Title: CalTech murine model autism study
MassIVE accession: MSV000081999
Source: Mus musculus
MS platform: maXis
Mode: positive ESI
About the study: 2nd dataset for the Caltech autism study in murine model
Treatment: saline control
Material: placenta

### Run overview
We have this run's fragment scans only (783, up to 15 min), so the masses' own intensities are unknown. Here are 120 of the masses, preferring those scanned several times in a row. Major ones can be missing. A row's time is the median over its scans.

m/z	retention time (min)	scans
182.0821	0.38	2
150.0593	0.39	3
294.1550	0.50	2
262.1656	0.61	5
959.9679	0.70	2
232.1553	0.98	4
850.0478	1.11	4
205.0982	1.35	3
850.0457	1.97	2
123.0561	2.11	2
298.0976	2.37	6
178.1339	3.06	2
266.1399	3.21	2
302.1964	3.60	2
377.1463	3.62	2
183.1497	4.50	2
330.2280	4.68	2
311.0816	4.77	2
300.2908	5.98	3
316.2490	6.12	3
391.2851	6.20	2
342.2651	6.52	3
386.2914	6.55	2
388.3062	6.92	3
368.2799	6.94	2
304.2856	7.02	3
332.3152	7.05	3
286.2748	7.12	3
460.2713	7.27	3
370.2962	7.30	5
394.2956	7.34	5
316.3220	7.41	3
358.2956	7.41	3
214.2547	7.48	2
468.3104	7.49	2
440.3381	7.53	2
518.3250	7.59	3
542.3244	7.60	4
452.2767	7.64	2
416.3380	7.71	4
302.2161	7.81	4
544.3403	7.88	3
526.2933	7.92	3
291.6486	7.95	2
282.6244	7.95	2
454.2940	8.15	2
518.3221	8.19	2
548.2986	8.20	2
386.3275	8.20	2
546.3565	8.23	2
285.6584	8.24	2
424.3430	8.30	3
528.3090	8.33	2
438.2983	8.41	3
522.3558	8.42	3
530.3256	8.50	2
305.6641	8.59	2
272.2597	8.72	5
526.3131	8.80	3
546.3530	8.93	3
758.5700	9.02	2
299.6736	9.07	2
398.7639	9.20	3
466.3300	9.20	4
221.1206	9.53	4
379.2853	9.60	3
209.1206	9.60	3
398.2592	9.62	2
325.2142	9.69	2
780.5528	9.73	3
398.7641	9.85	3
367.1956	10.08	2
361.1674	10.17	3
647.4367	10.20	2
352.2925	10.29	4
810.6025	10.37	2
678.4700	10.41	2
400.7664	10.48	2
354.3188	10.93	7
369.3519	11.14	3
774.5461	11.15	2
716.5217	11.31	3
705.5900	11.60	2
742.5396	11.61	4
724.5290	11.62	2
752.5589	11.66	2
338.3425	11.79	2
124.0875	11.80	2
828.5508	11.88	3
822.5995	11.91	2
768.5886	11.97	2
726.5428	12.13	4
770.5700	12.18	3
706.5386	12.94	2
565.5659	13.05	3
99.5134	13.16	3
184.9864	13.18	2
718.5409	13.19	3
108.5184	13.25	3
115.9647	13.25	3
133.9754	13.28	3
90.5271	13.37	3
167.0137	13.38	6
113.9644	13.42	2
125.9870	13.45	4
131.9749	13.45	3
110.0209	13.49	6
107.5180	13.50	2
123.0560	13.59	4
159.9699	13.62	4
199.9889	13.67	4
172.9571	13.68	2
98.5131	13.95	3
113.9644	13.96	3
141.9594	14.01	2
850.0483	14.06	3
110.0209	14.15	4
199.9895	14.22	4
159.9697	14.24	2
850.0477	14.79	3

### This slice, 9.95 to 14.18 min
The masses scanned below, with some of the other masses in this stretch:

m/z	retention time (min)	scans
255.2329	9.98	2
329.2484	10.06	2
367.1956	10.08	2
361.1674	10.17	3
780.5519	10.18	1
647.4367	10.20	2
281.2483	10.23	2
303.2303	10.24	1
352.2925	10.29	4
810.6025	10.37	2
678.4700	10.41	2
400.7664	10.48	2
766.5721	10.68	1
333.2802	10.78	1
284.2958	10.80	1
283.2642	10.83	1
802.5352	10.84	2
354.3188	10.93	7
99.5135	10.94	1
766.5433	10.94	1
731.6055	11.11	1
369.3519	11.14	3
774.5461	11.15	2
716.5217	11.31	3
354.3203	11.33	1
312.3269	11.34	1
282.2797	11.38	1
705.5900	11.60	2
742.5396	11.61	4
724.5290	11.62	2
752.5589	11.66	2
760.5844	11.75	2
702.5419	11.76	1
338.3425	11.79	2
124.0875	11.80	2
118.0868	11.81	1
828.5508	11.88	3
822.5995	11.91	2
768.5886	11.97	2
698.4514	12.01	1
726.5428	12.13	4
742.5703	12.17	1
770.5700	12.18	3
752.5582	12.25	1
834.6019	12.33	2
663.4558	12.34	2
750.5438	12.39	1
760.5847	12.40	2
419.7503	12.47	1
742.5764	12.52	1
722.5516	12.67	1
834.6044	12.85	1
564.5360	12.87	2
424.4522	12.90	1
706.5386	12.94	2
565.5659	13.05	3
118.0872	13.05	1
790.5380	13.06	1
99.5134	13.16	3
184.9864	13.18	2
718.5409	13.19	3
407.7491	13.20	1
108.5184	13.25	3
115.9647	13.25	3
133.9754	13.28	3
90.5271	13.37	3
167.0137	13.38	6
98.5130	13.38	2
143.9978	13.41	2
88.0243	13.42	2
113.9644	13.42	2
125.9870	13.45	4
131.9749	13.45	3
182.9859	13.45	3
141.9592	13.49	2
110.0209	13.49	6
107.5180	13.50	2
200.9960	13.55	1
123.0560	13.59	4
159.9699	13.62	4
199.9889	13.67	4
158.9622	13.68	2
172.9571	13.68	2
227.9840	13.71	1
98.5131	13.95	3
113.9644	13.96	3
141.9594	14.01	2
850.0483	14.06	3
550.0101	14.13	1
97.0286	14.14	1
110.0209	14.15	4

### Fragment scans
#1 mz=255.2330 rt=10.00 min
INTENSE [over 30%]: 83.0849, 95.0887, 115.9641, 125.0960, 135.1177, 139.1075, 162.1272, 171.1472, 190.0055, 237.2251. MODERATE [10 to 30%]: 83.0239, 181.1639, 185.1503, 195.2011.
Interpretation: Tentative composition C16H31O2+. Some main peaks are unassigned, so the spectrum may be mixed.

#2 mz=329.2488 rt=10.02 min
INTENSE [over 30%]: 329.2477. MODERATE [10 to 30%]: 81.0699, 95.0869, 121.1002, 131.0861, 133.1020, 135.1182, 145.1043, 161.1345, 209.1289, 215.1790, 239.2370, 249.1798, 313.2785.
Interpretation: Tentative composition C22H33O2+.

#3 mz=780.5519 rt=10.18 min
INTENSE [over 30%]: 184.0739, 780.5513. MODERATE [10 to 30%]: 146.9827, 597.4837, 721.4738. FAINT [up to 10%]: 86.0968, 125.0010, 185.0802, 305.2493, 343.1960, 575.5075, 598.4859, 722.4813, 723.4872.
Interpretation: Tentative composition C42H80NNaO8P+.
Fragment ions: m/z 86.0968 C5H12N+; m/z 146.9827 C2H5NaO4P+; m/z 305.2493 C20H33O2+; m/z 722.4813 C38H70NNaO8P+ (C4H10 lost); m/z 780.5513 precursor

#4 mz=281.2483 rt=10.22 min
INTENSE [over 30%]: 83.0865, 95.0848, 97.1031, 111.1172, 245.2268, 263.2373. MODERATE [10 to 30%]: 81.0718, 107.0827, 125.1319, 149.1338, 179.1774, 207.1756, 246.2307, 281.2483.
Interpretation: The ion is C18H33O2+. This scan alone may not settle the call.

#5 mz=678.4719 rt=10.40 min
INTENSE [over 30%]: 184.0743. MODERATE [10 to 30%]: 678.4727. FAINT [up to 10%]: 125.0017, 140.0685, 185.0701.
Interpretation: Likely formula C35H68NO9P ([M+H]+, ion C35H69NO9P+). This scan alone may not settle the call.
Fragment ions: m/z 184.0743 C5H15NO4P+; m/z 678.4727 precursor

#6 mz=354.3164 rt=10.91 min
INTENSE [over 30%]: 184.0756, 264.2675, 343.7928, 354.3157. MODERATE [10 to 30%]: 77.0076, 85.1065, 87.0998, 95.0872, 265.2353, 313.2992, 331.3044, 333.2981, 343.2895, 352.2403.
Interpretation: By mass alone: 95.0872 C7H11+.

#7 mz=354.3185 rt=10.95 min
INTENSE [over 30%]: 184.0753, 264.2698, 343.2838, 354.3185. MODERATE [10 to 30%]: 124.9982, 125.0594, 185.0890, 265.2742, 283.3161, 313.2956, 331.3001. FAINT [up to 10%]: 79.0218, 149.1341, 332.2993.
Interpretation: By mass alone: 149.1341 C11H17+.

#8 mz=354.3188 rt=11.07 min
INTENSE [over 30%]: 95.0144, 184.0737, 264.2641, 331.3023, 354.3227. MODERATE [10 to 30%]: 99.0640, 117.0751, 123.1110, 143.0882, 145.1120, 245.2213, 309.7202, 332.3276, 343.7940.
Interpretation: By mass alone: 95.0144 C5H3O2+.

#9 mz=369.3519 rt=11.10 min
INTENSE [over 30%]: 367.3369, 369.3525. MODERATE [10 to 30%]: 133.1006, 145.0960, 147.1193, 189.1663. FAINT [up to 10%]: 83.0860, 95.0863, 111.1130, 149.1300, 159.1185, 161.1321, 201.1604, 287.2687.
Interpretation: The ion is C27H45+.

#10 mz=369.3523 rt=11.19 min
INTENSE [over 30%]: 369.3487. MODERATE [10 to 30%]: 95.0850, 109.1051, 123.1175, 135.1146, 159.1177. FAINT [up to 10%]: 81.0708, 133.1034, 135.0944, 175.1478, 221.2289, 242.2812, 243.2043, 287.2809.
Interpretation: By mass alone: 159.1177 C12H15+, 123.1175 C9H15+, 81.0708 C6H9+.

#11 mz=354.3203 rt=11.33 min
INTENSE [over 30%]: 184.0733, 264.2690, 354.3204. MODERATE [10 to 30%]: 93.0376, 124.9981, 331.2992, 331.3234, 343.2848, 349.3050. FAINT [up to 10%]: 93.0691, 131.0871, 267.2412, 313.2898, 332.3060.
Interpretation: By mass alone: 131.0871 C10H11+.

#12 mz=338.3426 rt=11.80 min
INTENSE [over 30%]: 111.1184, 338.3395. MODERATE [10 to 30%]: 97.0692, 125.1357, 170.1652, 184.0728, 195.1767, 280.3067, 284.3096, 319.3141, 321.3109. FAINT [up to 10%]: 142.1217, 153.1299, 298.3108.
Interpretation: By mass alone: 111.1184 C8H15+.

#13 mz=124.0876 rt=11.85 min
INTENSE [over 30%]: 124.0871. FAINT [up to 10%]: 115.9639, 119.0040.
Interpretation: Tentative composition C6H10N3+. This scan alone may not settle the call.

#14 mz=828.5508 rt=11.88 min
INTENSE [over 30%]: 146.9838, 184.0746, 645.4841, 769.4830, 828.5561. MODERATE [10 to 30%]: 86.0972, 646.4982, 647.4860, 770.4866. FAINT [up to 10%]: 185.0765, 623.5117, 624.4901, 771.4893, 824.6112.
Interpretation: Tentative composition C46H80NNaO8P+.
Fragment ions: m/z 86.0972 C5H12N+; m/z 769.4830 C43H71NaO8P+ (C3H9N lost); m/z 828.5561 precursor

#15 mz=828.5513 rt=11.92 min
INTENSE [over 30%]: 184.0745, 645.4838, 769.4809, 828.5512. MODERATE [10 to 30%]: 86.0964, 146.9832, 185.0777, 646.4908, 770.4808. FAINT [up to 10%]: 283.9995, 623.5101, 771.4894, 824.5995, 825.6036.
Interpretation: Tentative composition C46H80NNaO8P+.
Fragment ions: m/z 86.0964 C5H12N+; m/z 146.9832 C2H5NaO4P+; m/z 769.4809 C43H71NaO8P+ (C3H9N lost); m/z 770.4808 C42H70NNaO8P+ (C4H10 lost); m/z 828.5512 precursor

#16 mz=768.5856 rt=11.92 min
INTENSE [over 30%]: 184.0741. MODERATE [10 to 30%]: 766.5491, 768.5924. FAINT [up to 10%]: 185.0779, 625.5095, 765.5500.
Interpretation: Likely the lipid PC O-36:4 (C44H82NO7P, [M+H]+).
Fragment ions: m/z 184.0741 C5H15NO4P+; m/z 768.5924 precursor

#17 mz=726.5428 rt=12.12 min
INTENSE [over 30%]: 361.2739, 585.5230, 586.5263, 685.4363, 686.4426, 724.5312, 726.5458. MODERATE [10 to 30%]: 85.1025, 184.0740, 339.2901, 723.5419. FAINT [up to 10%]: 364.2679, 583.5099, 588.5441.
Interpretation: Tentative composition C41H77NO7P+.
Fragment ions: m/z 85.1025 C6H13+; m/z 184.0740 C5H15NO4P+; m/z 339.2901 C21H39O3+; m/z 361.2739 C23H37O3+; m/z 364.2679 C25H34NO+; m/z 583.5099 C39H67O3+; m/z 726.5458 precursor

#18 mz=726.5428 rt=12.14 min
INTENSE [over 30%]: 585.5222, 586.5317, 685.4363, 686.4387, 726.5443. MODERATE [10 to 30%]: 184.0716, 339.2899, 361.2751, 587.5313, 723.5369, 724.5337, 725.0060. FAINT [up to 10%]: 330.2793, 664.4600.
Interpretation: Tentative composition C41H77NO7P+. This scan alone may not settle the call.

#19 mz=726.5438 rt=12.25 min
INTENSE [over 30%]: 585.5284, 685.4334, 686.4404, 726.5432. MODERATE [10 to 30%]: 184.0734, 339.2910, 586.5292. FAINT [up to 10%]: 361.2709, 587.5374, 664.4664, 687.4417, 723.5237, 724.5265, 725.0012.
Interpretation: Tentative composition C41H77NO7P+. This scan alone may not settle the call. Some main peaks are unassigned, so the spectrum may be mixed.

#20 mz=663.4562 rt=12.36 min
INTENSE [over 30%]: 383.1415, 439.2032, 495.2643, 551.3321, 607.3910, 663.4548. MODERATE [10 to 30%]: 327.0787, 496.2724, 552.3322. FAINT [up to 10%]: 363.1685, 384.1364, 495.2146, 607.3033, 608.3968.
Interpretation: [M+H]+ of C42H63O4P; probably Tris(2,4-di-tert-butylphenyl)phosphate, CC(C)(C)c1ccc(OP(=O)(Oc2ccc(C(C)(C)C)cc2C(C)(C)C)Oc2ccc(C(C)(C)C)cc2C(C)(C)C)c(C(C)(C)C)c1 or a near isomer.
Chance of each structure for C42H63O4P [M+H]+: Tris(2,4-di-tert-butylphenyl)phosphate, CC(C)(C)c1ccc(OP(=O)(Oc2ccc(C(C)(C)C)cc2C(C)(C)C)Oc2ccc(C(C)(C)C)cc2C(C)(C)C)c(C(C)(C)C)c1 (0.40); none of these (0.60)
Fragment ions: m/z 327.0787 C18H16O4P+; m/z 383.1415 C22H24O4P+; m/z 439.2032 C26H32O4P+; m/z 551.3321 C34H48O4P+; m/z 607.3910 C38H56O4P+ (C4H8 lost); m/z 663.4548 precursor

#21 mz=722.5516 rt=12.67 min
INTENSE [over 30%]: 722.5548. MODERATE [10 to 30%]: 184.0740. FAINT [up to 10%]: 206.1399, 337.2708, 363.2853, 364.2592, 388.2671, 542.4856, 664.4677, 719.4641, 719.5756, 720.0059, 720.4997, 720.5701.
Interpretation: A weak lead: LPC 34:4, C42H78NO7P, [M+H-H2O]+.
Fragment ions: m/z 184.0740 C5H15NO4P+; m/z 388.2671 C27H34NO+; m/z 722.5548 precursor

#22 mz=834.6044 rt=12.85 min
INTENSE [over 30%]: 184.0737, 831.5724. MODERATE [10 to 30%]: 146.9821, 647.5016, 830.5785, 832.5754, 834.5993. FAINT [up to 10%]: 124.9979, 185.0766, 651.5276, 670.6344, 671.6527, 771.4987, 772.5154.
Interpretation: A weak lead: PC 40:6, C48H84NO8P, [M+H]+. This scan alone may not settle the call.
Fragment ions: m/z 184.0737 C5H15NO4P+; m/z 647.5016 C36H72O7P+; m/z 834.5993 precursor

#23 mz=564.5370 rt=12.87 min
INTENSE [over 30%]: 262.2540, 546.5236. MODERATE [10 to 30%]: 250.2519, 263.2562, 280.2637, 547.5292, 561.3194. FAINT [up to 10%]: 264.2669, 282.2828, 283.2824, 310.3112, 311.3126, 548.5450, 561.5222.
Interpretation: Tentative composition C36H70NO3+. The call may need more than this one scan.

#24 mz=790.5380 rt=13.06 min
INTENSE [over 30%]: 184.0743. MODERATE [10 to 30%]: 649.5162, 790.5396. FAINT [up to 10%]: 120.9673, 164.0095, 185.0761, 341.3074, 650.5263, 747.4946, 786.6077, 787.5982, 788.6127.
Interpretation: Tentative composition C45H77NO8P+.
Fragment ions: m/z 184.0743 C5H15NO4P+; m/z 790.5396 precursor

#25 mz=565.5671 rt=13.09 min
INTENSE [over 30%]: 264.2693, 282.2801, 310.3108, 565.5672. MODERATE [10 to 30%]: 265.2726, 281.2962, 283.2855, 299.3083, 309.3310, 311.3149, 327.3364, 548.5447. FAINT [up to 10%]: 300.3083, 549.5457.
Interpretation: [M+H]+ of C36H72N2O2; a weak lead is N-[2-(hexadecanoylamino)ethyl]octadecanamide, CCCCCCCCCCCCCCCCCC(=O)NCCNC(=O)CCCCCCCCCCCCCCC or something close to it.
Fragment ions: m/z 264.2693 C18H34N+; m/z 281.2962 C18H37N2+; m/z 282.2801 C18H36NO+; m/z 299.3083 C18H39N2O+; m/z 310.3108 C20H40NO+; m/z 548.5447 C36H70NO2+ (NH3 lost); m/z 565.5672 precursor

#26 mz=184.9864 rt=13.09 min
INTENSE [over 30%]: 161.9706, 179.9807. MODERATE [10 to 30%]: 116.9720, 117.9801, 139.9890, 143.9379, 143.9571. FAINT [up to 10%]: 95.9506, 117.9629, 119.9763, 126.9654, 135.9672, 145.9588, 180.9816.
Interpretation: Reads as inorganic or metal-containing ion.

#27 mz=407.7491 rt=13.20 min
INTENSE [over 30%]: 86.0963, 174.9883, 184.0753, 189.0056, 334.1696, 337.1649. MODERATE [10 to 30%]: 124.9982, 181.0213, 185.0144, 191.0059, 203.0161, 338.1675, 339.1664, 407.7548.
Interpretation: By mass alone: 86.0963 C5H12N+.

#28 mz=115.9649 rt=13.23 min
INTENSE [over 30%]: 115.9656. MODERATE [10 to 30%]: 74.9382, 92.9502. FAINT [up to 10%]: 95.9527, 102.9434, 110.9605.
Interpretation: Reads as inorganic or metal-containing ion.

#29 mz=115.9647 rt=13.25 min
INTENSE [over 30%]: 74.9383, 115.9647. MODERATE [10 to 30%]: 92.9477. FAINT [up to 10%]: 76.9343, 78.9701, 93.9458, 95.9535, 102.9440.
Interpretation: Reads as inorganic or metal-containing ion.

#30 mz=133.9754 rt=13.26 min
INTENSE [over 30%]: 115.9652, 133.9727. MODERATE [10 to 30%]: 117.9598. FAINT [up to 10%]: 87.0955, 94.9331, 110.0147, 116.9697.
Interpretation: Reads as inorganic or metal-containing ion.

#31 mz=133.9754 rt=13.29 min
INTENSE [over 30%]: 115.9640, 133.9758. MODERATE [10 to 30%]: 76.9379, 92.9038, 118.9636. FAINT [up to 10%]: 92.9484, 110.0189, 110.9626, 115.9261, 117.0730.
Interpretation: Reads as inorganic or metal-containing ion. This scan alone may not settle the call.

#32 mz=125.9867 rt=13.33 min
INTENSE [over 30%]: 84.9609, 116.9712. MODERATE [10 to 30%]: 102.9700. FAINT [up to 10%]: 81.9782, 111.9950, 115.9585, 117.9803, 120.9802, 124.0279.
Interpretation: Reads as inorganic or metal-containing ion.

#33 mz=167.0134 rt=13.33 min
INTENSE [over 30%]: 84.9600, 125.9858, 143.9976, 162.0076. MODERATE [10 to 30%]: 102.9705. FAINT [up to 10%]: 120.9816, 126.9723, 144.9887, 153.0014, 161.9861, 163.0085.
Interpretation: Reads as inorganic or metal-containing ion.

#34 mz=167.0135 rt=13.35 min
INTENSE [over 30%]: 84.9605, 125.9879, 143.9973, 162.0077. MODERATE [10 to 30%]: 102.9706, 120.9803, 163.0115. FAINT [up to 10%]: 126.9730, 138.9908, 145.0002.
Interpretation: Reads as inorganic or metal-containing ion.

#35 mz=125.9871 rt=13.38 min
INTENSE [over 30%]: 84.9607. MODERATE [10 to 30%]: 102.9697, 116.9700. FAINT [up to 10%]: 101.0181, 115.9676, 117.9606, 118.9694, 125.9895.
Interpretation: Reads as inorganic or metal-containing ion.

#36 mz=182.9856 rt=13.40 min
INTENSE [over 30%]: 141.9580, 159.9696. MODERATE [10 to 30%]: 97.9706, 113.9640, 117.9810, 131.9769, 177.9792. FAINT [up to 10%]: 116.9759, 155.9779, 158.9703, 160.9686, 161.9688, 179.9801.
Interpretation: Reads as inorganic or metal-containing ion.

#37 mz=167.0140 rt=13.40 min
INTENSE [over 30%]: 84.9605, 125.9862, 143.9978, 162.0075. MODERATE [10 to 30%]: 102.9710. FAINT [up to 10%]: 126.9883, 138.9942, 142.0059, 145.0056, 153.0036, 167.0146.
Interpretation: Reads as inorganic or metal-containing ion.

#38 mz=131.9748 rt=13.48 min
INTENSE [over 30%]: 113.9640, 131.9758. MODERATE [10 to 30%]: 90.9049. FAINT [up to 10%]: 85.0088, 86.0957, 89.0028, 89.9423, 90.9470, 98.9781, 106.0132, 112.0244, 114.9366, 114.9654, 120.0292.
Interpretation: Reads as inorganic or metal-containing ion.

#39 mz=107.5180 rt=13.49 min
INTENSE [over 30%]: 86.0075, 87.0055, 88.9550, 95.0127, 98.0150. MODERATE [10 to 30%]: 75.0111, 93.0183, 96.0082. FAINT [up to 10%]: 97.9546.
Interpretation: No annotation.

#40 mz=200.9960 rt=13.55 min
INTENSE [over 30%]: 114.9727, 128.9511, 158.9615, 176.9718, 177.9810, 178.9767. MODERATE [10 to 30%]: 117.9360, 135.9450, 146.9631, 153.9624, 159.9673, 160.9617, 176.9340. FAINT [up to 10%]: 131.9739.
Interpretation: Reads as inorganic or metal-containing ion.

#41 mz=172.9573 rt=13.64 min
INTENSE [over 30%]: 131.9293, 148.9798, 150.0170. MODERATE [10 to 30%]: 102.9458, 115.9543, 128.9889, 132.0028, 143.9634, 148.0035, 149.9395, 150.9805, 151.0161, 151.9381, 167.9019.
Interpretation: Reads as inorganic or metal-containing ion. This scan alone may not settle the call.

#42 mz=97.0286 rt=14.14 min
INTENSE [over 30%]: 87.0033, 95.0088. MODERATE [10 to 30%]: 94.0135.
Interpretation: Likely formula C5H4O2 ([M+H]+, ion C5H5O2+). Some main peaks are unassigned, so the spectrum may be mixed.

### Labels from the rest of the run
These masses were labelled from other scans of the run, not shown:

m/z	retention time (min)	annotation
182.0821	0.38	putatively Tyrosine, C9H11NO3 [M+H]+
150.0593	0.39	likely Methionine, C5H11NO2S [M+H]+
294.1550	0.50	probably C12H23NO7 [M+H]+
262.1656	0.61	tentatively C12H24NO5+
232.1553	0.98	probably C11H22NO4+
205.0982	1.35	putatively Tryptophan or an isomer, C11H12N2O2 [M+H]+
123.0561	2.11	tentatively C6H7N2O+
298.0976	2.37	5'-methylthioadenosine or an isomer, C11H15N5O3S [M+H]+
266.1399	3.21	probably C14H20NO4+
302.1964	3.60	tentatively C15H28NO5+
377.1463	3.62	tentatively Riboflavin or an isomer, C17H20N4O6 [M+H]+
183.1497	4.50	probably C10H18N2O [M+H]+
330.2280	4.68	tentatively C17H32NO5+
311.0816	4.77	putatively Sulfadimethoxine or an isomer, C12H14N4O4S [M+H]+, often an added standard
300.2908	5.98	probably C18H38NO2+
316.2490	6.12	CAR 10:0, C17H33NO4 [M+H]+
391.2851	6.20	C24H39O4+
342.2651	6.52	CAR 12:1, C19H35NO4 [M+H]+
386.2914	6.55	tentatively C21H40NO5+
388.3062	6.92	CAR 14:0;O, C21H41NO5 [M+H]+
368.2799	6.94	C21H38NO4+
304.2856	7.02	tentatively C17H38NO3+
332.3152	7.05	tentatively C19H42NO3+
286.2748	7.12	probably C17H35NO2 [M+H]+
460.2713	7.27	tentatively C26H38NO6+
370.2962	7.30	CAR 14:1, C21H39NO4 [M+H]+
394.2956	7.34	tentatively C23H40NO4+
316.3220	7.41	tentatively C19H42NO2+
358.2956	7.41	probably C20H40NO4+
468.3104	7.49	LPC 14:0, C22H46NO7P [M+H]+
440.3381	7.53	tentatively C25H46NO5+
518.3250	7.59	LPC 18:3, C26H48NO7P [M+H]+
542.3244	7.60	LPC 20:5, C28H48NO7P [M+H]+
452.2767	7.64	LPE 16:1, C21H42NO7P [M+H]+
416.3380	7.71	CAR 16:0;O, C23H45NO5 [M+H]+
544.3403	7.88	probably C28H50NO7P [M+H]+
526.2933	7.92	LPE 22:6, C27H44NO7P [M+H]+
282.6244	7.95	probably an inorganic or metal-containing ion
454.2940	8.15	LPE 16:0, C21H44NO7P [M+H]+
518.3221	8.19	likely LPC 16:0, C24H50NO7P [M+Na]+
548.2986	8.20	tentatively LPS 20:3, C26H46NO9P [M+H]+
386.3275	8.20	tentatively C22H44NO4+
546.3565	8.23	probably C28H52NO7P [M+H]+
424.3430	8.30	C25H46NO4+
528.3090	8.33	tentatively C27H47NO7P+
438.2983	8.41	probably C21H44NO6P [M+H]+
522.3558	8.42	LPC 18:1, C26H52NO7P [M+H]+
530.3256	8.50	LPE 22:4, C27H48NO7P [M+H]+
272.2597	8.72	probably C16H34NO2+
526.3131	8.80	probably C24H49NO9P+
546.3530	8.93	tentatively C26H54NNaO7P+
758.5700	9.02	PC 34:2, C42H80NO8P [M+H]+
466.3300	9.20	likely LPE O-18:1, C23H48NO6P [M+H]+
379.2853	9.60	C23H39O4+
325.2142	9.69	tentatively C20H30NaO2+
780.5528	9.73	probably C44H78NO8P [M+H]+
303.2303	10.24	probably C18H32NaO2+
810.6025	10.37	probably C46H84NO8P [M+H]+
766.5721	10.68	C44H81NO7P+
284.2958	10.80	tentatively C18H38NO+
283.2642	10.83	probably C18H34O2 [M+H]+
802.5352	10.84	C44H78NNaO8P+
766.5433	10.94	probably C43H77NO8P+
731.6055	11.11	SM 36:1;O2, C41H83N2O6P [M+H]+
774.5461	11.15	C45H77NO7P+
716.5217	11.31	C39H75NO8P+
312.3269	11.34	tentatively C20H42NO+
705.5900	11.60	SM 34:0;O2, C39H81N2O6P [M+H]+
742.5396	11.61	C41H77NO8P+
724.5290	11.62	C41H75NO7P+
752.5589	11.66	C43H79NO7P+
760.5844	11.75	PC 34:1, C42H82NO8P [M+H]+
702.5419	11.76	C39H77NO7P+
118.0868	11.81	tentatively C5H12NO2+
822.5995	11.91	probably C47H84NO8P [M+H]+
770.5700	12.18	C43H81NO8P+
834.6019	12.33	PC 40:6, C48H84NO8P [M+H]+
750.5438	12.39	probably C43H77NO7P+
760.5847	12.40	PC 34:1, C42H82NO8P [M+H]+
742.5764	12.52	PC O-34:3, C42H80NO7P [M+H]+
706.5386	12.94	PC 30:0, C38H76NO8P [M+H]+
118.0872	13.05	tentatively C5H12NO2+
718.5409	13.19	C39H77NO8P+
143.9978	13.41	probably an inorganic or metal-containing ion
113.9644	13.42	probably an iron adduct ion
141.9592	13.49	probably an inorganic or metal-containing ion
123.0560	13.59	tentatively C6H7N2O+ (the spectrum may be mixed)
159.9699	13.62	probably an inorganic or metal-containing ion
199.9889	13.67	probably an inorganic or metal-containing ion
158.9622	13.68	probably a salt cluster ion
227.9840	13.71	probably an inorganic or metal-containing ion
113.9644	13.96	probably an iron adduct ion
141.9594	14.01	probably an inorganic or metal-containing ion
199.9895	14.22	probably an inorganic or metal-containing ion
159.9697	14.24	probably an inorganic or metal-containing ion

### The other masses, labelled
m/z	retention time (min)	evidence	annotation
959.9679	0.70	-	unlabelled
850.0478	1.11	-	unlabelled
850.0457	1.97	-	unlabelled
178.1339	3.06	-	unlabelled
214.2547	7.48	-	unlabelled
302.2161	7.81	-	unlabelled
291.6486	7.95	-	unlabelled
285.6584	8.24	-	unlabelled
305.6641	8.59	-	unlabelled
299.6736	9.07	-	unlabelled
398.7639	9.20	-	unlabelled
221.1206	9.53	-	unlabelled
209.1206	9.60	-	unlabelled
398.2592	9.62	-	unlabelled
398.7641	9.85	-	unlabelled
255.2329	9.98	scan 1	tentatively C16H31O2+ (the spectrum may be mixed)
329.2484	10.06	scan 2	tentatively C22H33O2+
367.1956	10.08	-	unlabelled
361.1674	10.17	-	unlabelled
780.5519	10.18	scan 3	tentatively C42H80NNaO8P+
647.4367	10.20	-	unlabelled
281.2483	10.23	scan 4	probably C18H33O2+
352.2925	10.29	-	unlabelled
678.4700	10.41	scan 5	probably C35H68NO9P [M+H]+
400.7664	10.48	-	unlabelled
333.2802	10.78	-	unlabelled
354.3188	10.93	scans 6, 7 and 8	unlabelled
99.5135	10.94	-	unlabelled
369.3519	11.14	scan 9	probably C27H45+
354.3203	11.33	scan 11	unlabelled
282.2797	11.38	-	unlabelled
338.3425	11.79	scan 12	unlabelled
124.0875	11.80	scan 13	tentatively C6H10N3+
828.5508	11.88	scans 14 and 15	tentatively C46H80NNaO8P+
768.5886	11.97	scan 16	likely PC O-36:4, C44H82NO7P [M+H]+
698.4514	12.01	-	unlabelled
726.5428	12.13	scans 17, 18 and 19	tentatively C41H77NO7P+
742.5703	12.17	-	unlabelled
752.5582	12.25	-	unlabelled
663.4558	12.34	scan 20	likely Tris(2,4-di-tert-butylphenyl)phosphate or an isomer, C42H63O4P [M+H]+, usually a lab contaminant
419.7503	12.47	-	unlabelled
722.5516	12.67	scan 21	tentatively LPC 34:4, C42H78NO7P [M+H-H2O]+
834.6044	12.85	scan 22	tentatively PC 40:6, C48H84NO8P [M+H]+
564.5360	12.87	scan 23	tentatively C36H70NO3+
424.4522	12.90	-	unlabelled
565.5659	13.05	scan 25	tentatively N-[2-(hexadecanoylamino)ethyl]octadecanamide or an isomer, C36H72N2O2 [M+H]+, usually a lab contaminant
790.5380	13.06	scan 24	tentatively C45H77NO8P+
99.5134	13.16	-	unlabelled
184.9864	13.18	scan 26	probably an inorganic or metal-containing ion
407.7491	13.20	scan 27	unlabelled
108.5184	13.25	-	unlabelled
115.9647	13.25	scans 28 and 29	probably an inorganic or metal-containing ion
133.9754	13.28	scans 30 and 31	probably an inorganic or metal-containing ion
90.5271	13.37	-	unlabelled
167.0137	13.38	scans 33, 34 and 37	probably an inorganic or metal-containing ion
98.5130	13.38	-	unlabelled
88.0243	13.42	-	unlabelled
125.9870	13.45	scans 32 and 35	probably an inorganic or metal-containing ion
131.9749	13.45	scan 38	probably an inorganic or metal-containing ion
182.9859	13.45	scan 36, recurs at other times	probably an inorganic or metal-containing ion (perhaps background, or a peak's tail)
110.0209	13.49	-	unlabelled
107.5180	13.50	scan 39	unlabelled
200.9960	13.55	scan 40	probably an inorganic or metal-containing ion
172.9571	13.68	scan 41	probably an inorganic or metal-containing ion
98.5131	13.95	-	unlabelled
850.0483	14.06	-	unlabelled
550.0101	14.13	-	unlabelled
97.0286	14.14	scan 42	probably C5H4O2 [M+H]+ (the spectrum may be mixed)
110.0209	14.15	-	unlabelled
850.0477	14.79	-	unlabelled